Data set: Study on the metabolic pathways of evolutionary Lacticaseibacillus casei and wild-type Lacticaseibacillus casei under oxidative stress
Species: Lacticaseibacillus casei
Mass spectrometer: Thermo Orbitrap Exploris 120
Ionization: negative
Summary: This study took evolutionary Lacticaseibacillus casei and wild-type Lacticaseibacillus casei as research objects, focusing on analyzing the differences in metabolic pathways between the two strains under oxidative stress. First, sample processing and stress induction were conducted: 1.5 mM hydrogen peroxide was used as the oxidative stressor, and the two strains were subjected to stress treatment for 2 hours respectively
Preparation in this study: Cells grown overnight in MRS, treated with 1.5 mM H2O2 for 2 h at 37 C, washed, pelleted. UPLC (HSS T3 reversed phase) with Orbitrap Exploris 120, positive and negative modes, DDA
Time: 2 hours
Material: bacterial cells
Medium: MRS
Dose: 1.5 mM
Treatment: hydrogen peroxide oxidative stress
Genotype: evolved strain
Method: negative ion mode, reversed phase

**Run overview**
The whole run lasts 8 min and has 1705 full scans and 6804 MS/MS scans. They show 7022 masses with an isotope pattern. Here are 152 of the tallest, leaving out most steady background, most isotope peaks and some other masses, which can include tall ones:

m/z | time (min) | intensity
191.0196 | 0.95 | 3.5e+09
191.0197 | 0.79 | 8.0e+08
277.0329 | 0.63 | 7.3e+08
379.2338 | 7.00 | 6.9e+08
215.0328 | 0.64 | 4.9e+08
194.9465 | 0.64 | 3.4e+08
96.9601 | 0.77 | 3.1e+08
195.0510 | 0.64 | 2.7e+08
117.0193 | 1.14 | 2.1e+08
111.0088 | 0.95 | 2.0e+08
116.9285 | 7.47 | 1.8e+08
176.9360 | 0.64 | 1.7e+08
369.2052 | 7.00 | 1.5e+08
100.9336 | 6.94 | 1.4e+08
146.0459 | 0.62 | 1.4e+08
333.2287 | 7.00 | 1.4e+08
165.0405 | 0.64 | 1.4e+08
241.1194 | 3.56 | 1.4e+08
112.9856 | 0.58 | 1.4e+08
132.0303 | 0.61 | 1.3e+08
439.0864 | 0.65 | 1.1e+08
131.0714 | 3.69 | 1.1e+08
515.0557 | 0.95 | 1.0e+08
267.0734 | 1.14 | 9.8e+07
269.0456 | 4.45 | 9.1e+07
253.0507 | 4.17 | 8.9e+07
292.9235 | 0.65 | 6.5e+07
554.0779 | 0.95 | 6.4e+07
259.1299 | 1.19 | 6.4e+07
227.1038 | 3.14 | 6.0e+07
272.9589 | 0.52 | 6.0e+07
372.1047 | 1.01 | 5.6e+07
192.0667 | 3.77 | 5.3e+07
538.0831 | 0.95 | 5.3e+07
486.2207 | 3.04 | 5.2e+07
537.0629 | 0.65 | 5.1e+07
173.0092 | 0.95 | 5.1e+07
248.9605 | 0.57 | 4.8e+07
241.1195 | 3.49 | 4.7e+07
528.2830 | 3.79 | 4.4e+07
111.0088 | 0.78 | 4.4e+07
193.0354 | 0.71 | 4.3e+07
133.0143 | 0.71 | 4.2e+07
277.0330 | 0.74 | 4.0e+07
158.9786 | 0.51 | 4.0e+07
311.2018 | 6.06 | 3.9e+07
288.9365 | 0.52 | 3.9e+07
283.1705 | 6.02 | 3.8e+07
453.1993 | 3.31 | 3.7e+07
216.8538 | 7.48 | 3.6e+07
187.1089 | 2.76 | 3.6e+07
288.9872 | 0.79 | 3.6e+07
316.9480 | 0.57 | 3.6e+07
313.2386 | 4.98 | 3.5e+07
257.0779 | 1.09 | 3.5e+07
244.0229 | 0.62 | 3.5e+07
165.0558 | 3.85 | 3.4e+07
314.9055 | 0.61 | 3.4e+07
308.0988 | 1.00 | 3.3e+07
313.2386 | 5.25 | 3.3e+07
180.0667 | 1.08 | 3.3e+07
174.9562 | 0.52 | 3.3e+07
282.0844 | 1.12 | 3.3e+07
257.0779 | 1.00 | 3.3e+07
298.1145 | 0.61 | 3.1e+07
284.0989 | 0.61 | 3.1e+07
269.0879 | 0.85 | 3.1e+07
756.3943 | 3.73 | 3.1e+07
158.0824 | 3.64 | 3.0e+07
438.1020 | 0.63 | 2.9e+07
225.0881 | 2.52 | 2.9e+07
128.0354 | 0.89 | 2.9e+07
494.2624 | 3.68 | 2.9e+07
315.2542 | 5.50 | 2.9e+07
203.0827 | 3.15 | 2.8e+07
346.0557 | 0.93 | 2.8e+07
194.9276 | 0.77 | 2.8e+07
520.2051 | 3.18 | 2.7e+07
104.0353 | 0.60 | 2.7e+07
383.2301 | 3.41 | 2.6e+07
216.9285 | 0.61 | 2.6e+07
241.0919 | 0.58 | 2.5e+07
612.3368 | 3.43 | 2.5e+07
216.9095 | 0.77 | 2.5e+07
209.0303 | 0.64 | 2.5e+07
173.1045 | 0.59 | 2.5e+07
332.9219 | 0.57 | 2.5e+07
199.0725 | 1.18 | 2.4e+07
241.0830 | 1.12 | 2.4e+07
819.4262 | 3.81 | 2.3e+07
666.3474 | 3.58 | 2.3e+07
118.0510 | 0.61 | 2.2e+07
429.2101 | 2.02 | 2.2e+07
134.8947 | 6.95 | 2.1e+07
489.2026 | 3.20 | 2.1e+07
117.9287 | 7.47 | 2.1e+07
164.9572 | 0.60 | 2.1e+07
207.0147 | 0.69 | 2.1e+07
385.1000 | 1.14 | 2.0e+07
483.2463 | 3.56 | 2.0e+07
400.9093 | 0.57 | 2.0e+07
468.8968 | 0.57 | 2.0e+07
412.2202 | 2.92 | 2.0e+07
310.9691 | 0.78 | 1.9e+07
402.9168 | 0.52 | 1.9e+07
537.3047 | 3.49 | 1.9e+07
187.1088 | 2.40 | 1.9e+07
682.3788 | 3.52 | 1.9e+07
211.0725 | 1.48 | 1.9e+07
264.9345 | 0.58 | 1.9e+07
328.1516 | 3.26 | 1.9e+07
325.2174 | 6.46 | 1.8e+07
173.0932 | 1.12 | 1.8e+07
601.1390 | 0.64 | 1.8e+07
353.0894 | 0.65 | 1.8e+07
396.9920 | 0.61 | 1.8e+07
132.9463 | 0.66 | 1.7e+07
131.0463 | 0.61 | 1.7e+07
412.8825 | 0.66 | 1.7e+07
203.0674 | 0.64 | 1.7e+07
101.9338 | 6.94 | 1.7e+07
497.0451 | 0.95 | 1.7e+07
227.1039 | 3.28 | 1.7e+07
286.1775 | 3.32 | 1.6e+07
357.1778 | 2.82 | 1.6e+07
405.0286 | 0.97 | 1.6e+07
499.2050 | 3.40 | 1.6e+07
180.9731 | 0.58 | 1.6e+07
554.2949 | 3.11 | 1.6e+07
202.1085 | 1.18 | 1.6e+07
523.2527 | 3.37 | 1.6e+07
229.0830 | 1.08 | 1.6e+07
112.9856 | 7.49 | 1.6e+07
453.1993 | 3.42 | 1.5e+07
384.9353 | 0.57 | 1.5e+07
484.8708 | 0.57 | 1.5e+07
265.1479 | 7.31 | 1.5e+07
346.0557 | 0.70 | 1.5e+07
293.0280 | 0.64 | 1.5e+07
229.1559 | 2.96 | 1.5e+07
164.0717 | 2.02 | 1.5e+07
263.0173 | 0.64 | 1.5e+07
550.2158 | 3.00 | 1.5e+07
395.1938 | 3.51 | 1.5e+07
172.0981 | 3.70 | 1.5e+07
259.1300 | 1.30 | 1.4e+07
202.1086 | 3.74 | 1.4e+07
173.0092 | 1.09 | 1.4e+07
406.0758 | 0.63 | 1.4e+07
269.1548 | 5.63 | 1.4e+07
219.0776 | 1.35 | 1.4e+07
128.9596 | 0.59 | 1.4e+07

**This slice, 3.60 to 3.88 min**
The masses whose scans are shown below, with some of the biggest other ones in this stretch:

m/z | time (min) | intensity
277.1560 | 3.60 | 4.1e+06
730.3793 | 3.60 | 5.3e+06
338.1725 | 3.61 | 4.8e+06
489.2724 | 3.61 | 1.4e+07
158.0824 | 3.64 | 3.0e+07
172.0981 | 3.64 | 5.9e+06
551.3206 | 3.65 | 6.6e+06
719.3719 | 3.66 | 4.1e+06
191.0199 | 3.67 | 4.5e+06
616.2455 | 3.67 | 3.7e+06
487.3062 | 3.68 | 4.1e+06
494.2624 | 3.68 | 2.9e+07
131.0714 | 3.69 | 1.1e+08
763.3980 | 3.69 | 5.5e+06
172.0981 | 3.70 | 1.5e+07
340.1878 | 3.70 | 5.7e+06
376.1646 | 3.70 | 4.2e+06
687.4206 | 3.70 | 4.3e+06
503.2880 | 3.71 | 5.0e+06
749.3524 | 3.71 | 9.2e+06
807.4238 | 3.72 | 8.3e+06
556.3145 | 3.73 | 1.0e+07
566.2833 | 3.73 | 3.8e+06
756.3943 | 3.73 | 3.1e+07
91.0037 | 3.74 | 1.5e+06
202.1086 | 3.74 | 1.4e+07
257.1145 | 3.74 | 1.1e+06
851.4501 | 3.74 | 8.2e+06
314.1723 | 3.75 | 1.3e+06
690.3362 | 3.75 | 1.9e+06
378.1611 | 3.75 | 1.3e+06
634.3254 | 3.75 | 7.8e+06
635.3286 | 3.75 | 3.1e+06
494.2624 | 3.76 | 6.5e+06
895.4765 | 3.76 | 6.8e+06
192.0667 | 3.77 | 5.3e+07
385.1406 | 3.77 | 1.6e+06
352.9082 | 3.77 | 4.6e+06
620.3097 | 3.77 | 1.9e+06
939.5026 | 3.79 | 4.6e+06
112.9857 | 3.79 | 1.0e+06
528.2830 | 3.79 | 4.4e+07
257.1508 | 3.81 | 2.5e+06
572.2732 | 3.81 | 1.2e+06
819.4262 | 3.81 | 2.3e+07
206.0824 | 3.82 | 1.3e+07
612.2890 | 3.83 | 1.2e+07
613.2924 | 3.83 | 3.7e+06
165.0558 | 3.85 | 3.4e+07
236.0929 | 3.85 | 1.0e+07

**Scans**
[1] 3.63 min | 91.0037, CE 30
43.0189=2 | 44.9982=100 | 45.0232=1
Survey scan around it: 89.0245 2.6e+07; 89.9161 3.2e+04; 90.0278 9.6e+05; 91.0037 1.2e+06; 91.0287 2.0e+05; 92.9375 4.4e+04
Ion formula C2H3O4-; adduct and structure open. A better scan would help confirm this. Estimated probability 0.96.
Peaks:
44.9982: CHO2-

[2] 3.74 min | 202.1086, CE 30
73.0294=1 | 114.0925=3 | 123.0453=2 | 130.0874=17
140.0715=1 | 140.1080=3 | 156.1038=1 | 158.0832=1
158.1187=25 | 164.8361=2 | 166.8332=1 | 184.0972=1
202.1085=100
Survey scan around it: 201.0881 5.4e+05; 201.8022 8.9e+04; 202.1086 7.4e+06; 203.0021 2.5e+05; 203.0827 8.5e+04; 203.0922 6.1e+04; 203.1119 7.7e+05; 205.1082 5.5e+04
C9H16NO4-; most likely C9H17NO4 as [M-H]-. No structure assigned. Estimated probability 0.99.
Structure candidates for C9H17NO4 [M-H]-, most likely first:
N-Lactoyl-leucine (N-Lac-Leu), CC(C)CC(NC(=O)C(C)O)C(=O)O 24%
N-Lactoyl-isoleucine (N-Lac-Ile), CCC(C)C(NC(=O)C(C)O)C(=O)O (in silico) 4%
not listed 72%
Peaks:
114.0925: C6H12NO-
123.0453: C7H7O2-
130.0874: C6H12NO2-
140.1080: C8H14NO-
158.1187: C8H16NO2-
184.0972: C9H14NO3-
202.1085: precursor

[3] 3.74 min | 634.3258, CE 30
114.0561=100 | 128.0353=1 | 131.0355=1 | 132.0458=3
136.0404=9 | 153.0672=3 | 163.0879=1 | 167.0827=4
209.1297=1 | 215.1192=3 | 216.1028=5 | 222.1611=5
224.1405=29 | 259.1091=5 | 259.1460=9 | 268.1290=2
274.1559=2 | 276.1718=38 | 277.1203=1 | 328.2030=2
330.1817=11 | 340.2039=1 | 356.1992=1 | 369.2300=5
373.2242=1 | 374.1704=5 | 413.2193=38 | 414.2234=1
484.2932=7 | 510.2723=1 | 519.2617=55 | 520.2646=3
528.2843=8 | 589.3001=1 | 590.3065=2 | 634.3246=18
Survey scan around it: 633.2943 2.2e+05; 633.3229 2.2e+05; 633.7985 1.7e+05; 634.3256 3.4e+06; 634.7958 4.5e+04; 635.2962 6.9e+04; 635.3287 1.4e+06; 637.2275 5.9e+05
C34H44N5O7-; most likely C34H45N5O7 as [M-H]-. No structure assigned. Estimated probability 0.99.
Peaks:
114.0561: C5H8NO2-
136.0404: C7H6NO2-
216.1028: C13H14NO2-
222.1611: C12H20N3O-
224.1405: C11H18N3O2-
259.1091: C14H15N2O3-
259.1460: C15H19N2O2-
276.1718: C15H22N3O2-
330.1817: C18H24N3O3-
369.2300: C21H29N4O2-
413.2193: C22H29N4O4-
484.2932: C26H38N5O4-
519.2617: C29H35N4O5-
634.3246: precursor

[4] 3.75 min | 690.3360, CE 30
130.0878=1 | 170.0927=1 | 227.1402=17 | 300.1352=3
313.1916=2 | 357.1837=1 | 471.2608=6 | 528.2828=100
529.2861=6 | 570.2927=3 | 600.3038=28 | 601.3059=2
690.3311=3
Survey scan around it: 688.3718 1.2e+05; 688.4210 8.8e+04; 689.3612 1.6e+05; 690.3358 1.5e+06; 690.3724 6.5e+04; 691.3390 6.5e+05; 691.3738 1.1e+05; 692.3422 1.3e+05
C33H48N5O11-; most likely C33H49N5O11 as [M-H]-. No structure assigned. Estimated probability 0.87.
Structure candidates for C33H49N5O11 [M-H]-, most likely first:
CC(C)CC(NC(=O)C1CCCN1C(=O)C(Cc1ccccc1)NC(=O)C1CCCN1C(=O)CNCC(=O)C(O)C(O)C(O)CO)C(=O)O (in silico) 9%
CCC(C)C(NC(=O)C1CCCN1C(=O)C(Cc1ccccc1)NC(=O)C1CCCN1C(=O)CNCC(=O)C(O)C(O)C(O)CO)C(=O)O (in silico) 5%
not listed 86%
Peaks:
227.1402: C11H19N2O3-
528.2828: C27H38N5O6-
600.3038: C30H42N5O8-
690.3311: precursor

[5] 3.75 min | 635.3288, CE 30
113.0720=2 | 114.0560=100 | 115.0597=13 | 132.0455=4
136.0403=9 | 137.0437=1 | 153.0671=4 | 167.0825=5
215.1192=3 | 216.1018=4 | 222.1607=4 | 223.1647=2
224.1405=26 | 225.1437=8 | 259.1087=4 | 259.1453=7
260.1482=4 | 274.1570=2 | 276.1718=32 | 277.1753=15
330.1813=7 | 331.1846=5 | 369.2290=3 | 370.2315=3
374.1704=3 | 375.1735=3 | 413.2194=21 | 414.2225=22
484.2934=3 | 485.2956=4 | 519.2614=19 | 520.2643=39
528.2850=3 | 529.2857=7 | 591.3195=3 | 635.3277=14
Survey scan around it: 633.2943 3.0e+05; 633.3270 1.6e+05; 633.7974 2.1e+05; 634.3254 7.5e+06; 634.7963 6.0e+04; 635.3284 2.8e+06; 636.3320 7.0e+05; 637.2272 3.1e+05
C34H44N5O7-; most likely C34H45N5O7 as [M-H]-. No structure assigned. The selected precursor is its M+1 isotope peak. Estimated probability 0.92.

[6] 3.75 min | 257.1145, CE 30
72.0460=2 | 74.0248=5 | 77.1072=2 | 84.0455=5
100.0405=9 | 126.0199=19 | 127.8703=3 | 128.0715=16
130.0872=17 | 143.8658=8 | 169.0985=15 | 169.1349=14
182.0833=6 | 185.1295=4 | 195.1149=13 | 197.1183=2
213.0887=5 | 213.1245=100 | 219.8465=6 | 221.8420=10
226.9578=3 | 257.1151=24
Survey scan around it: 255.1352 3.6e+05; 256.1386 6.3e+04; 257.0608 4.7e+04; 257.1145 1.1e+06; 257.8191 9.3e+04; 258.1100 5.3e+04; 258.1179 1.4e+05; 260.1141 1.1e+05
C11H17N2O5-; most likely C11H18N2O5 as [M-H]-. No structure assigned. Estimated probability 1.00.
Peaks:
74.0248: C2H4NO2-
84.0455: C4H6NO-
100.0405: C4H6NO2-
126.0199: C5H4NO3-
128.0715: C6H10NO2-
130.0872: C6H12NO2-
169.0985: C8H13N2O2-
169.1349: C9H17N2O-
195.1149: C10H15N2O2-
213.0887: C9H13N2O4-
213.1245: C10H17N2O3-
257.1151: precursor

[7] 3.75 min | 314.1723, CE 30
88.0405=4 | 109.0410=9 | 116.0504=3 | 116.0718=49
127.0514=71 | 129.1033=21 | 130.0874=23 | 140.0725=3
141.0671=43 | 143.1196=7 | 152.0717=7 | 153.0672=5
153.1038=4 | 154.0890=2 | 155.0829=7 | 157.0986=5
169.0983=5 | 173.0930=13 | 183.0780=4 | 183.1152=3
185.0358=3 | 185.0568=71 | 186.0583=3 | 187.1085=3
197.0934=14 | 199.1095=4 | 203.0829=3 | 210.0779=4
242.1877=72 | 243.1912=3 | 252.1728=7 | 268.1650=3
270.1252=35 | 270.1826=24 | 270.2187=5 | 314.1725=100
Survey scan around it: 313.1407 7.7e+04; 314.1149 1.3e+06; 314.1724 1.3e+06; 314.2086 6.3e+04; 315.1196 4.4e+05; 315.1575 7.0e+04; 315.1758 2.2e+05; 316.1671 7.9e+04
C14H24N3O5-; most likely C14H25N3O5 as [M-H]-. No structure assigned. Estimated probability 1.00.
Peaks:
88.0405: C3H6NO2-
109.0410: C5H5N2O-
116.0504: C8H6N-
116.0718: C5H10NO2-
127.0514: C5H7N2O2-
129.1033: C6H13N2O-
130.0874: C6H12NO2-
140.0725: C7H10NO2-
141.0671: C6H9N2O2-
143.1196: C7H15N2O-
152.0717: C8H10NO2-
153.0672: C7H9N2O2-
153.1038: C8H13N2O-
155.0829: C7H11N2O2-
157.0986: C7H13N2O2-
169.0983: C8H13N2O2-
173.0930: C7H13N2O3-
183.0780: C8H11N2O3-
185.0568: C7H9N2O4-
187.1085: C8H15N2O3-
197.0934: C9H13N2O3-
199.1095: C9H15N2O3-
203.0829: C11H11N2O2-
210.0779: C10H12NO4-
242.1877: C12H24N3O2-
270.1826: C13H24N3O3-
314.1725: precursor

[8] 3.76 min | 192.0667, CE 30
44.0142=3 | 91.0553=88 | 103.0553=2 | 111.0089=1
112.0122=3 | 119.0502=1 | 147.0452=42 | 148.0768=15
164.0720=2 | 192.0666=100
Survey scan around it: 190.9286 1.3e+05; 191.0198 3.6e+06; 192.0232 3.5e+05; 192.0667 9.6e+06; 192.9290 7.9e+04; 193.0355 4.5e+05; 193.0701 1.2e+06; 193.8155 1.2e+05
Ion formula C10H10NO3-; adduct and structure open. Estimated probability 1.00.
Peaks:
91.0553: C7H7-
147.0452: C9H7O2-
148.0768: C9H10NO-
192.0666: precursor

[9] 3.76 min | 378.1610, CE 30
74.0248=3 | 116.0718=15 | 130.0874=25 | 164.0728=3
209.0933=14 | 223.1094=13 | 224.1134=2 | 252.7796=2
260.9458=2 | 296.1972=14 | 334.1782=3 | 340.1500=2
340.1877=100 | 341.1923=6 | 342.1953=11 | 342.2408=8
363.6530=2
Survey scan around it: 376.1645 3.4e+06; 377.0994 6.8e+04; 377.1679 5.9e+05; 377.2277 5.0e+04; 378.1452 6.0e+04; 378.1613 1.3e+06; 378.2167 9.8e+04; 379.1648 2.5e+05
Low-mass fragments fit 130.0874 C6H12NO2-, 116.0718 C5H10NO2-. Formula: undetermined. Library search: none.

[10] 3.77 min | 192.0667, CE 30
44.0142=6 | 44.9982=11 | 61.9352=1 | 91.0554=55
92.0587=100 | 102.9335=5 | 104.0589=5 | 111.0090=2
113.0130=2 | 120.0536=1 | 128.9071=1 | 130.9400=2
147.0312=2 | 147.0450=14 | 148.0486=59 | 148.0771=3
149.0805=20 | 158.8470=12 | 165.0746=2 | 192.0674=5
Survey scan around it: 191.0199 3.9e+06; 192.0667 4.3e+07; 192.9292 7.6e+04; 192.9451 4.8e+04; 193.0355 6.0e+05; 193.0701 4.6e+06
C10H10NO3-; most likely C10H11NO3 as [M-H]-. No structure assigned. Some main peaks are unassigned, so the spectrum may be mixed.

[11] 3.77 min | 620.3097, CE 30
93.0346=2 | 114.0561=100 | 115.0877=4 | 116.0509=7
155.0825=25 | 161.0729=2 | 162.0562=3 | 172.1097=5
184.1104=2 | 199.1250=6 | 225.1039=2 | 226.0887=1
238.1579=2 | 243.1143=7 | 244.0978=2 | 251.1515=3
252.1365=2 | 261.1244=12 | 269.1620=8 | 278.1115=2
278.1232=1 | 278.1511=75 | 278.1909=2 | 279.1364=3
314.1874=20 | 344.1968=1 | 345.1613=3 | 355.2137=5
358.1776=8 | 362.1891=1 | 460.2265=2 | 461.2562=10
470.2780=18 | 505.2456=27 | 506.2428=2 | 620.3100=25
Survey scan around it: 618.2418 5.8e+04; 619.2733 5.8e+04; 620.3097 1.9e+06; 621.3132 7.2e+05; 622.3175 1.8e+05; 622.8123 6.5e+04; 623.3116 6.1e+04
C33H42N5O7-; most likely C33H43N5O7 as [M-H]-. No structure assigned. Estimated probability 0.97.
Structure candidates for C33H43N5O7 [M-H]-, most likely first:
CC(C)C(N)C(=O)NC(Cc1ccc(O)cc1)C(=O)N1CCCC1C(=O)NC(Cc1ccccc1)C(=O)N1CCCC1C(=O)O (in silico) 17%
CC(C)C(NC(=O)C(N)Cc1ccc(O)cc1)C(=O)N1CCCC1C(=O)NC(Cc1ccccc1)C(=O)N1CCCC1C(=O)O 6%
not listed 77%
Peaks:
114.0561: C5H8NO2-
116.0509: C8H6N-
155.0825: C7H11N2O2-
172.1097: C7H14N3O2-
199.1250: C13H15N2-
243.1143: C14H15N2O2-
261.1244: C14H17N2O3-
269.1620: C12H21N4O3-
278.1511: C14H20N3O3-
314.1874: C18H24N3O2-
355.2137: C20H27N4O2-
358.1776: C19H24N3O4-
461.2562: C27H33N4O3-
470.2780: C25H36N5O4-
505.2456: C28H33N4O5-
620.3100: precursor

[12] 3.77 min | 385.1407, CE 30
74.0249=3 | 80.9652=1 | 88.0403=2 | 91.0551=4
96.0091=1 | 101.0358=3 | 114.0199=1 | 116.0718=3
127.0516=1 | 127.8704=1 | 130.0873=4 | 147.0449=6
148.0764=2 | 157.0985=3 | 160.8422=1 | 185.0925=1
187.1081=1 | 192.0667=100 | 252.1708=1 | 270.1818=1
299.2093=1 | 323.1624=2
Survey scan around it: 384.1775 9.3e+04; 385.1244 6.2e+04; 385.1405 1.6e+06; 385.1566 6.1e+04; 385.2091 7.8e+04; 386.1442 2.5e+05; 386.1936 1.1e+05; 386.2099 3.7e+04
Appears at about the same time as scan 10, and together they fit one molecule, C10H11NO3, as [M-H]- there and [2M-H]- here. The ion is then C20H21N2O6-.
Peaks:
130.0873: C6H12NO2-
147.0449: C9H7O2-
192.0667: C10H10NO3-

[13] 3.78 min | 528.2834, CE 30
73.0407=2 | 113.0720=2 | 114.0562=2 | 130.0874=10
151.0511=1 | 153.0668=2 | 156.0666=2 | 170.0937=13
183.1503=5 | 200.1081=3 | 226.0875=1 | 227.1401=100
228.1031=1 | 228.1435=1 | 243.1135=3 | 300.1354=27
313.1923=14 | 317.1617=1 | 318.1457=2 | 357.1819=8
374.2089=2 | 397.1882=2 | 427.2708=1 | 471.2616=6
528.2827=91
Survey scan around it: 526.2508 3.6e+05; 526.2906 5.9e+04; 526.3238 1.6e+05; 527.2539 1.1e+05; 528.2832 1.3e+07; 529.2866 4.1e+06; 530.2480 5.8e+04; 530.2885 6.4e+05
Ion formula C27H38N5O6-; adduct and structure open. Estimated probability 1.00.
Peaks:
130.0874: C6H12NO2-
170.0937: C7H12N3O2-
183.1503: C10H19N2O-
227.1401: C11H19N2O3-
300.1354: C16H18N3O3-
313.1923: C19H25N2O2-
357.1819: C20H25N2O4-
471.2616: C25H35N4O5-
528.2827: precursor

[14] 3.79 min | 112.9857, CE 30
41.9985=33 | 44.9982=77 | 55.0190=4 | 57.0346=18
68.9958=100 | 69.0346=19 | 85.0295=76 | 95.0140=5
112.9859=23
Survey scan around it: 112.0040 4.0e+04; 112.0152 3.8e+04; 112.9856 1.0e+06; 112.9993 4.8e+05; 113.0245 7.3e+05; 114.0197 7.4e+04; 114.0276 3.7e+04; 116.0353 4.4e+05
Tentatively Trifluoroacetic acid, O=C(O)C(F)(F)F (C2HF3O2, [M-H]-). The spectrum may be mixed.

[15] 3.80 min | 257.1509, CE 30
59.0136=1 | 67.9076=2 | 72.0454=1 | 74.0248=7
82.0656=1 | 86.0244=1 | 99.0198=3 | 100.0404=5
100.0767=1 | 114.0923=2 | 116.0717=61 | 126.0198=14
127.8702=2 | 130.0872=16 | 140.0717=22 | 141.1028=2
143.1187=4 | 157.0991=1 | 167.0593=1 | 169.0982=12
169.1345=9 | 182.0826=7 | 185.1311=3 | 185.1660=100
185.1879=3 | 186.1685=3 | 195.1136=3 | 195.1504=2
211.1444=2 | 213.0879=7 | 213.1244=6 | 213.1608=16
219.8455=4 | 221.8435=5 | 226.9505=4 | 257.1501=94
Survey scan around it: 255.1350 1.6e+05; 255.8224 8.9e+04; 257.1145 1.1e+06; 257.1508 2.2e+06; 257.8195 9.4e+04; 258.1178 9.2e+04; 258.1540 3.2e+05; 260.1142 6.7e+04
Ion formula C12H21N2O4-; adduct and structure open. Estimated probability 1.00.
Peaks:
74.0248: C2H4NO2-
100.0404: C4H6NO2-
116.0717: C5H10NO2-
126.0198: C5H4NO3-
130.0872: C6H12NO2-
140.0717: C7H10NO2-
169.0982: C8H13N2O2-
169.1345: C9H17N2O-
182.0826: C9H12NO3-
185.1660: C10H21N2O-
213.0879: C9H13N2O4-
213.1244: C10H17N2O3-
213.1608: C11H21N2O2-
257.1501: precursor

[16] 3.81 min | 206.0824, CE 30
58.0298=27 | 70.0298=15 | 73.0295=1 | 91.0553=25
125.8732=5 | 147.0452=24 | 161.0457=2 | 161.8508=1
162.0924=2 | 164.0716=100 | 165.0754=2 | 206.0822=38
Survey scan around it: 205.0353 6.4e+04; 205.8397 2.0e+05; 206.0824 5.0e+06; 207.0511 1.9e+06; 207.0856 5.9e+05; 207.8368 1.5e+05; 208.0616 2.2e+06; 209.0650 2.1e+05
[M-H]- of N-acetylphenylalanine (C11H13NO3); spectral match. CC(=O)NC(Cc1ccccc1)C(=O)O Regioisomers cannot be ruled out by MS2.
Peaks:
58.0298: C2H4NO-
70.0298: C3H4NO-
91.0553: C7H7- from *Cc1ccccc1
147.0452: C9H7O2- from *C(Cc1ccccc1)C(=O)O
164.0716: C9H10NO2-
206.0822: precursor

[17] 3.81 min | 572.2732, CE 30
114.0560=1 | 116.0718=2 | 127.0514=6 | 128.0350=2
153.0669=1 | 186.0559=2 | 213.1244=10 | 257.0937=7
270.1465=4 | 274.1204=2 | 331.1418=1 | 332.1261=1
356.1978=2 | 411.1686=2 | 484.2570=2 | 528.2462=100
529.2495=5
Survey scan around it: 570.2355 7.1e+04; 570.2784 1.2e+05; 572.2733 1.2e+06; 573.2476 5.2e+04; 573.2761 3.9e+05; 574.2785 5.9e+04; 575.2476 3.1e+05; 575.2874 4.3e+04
C28H38N5O8-; most likely C28H39N5O8 as [M-H]-. No structure assigned. Estimated probability 0.99. Likely class: Polypeptides.
Structure candidates for C28H39N5O8 [M-H]-, most likely first:
CC(C)C(NC(=O)C1CCCN1C(=O)C(NC(=O)C(Cc1ccccc1)NC(=O)C1CCC(=O)N1)C(C)O)C(=O)O (in silico) 22%
not listed 78%
Peaks:
127.0514: C5H7N2O2-
213.1244: C10H17N2O3-
257.0937: C14H13N2O3-
528.2462: C26H34N5O7-

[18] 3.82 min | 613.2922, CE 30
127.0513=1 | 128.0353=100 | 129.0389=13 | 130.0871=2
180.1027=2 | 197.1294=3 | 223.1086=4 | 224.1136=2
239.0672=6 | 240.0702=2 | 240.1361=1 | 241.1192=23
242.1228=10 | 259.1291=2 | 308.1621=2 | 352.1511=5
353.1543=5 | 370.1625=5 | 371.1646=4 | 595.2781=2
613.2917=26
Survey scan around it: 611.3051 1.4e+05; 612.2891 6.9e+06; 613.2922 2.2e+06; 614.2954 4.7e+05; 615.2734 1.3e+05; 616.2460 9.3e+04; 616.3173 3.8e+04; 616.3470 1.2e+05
C27H42N5O11-; most likely C27H43N5O11 as [M-H]-. No structure assigned. Estimated probability 0.84. Likely class: Polypeptides. The selected precursor is its M+1 isotope peak.

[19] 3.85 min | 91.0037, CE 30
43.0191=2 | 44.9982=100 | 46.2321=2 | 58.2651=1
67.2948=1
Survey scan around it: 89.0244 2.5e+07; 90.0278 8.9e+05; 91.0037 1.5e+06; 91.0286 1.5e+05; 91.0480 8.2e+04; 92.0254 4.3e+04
Ion formula C2H3O4-; adduct and structure open. A better scan would help confirm this. Estimated probability 0.95.
Peaks:
44.9982: CHO2-

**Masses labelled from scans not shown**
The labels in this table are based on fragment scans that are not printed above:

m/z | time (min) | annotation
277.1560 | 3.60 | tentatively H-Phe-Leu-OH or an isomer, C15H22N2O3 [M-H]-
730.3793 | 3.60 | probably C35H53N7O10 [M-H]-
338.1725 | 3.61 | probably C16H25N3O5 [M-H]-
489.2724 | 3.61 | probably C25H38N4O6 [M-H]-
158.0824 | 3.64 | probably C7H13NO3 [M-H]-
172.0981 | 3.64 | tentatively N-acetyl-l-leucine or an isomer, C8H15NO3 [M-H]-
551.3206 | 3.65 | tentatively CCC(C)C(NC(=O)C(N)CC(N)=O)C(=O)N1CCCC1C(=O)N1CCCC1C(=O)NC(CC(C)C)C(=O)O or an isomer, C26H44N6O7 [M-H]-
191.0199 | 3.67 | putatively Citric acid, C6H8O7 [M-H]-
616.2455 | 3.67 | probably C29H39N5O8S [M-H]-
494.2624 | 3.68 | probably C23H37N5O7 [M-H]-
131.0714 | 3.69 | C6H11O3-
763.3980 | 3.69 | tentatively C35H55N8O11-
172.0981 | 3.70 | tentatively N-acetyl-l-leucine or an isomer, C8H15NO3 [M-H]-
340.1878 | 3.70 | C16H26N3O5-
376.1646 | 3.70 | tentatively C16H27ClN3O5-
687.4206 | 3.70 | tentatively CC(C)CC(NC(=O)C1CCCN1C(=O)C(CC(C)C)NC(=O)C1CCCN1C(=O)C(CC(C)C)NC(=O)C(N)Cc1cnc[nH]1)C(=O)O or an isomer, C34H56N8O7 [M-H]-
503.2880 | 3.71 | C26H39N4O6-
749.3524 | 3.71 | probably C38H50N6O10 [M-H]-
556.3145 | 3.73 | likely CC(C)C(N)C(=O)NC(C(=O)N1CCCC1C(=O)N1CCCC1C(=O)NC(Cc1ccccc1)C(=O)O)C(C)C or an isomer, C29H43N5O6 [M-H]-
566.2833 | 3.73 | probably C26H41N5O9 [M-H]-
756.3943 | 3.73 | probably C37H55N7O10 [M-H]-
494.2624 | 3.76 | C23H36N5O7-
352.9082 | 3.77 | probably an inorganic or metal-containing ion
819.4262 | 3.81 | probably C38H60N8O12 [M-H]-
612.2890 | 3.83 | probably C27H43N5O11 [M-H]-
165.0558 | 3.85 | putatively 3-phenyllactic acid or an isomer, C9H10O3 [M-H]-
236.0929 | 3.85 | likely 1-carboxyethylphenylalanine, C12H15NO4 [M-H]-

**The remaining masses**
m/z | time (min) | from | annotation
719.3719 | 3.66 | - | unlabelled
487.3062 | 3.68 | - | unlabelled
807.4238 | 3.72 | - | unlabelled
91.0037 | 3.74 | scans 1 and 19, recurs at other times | probably C2H3O4- (perhaps background, or a peak's tail)
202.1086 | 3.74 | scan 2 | probably C9H17NO4 [M-H]-
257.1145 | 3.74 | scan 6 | probably C11H18N2O5 [M-H]-
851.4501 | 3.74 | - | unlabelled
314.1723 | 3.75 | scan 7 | probably C14H25N3O5 [M-H]-
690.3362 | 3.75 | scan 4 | probably C33H49N5O11 [M-H]-
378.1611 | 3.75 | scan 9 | unlabelled
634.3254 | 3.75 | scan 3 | probably C34H45N5O7 [M-H]-
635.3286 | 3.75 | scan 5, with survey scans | probably an isotope peak of 634.3254
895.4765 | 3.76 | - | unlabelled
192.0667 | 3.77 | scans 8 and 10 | probably C10H11NO3 [M-H]- (the spectrum may be mixed)
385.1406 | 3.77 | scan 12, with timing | probably [2M-H]- of the molecule that gives 192.0667 (C10H11NO3)
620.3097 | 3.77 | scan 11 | probably C33H43N5O7 [M-H]-
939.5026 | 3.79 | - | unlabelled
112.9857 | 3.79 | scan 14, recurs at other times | tentatively Trifluoroacetic acid, C2HF3O2 [M-H]- (the spectrum may be mixed), usually a lab contaminant (perhaps background, or a peak's tail)
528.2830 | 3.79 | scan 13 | C27H38N5O6-
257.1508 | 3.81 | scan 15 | C12H21N2O4-
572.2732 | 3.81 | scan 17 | probably C28H39N5O8 [M-H]-
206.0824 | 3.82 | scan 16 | putatively N-acetylphenylalanine, C11H13NO3 [M-H]-
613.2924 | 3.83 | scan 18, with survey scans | probably an isotope peak of 612.2890

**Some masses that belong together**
- At 3.77 min, 2 masses probably come from one molecule, C10H11NO3: 192.0667 [M-H]- and 385.1406 [2M-H]-.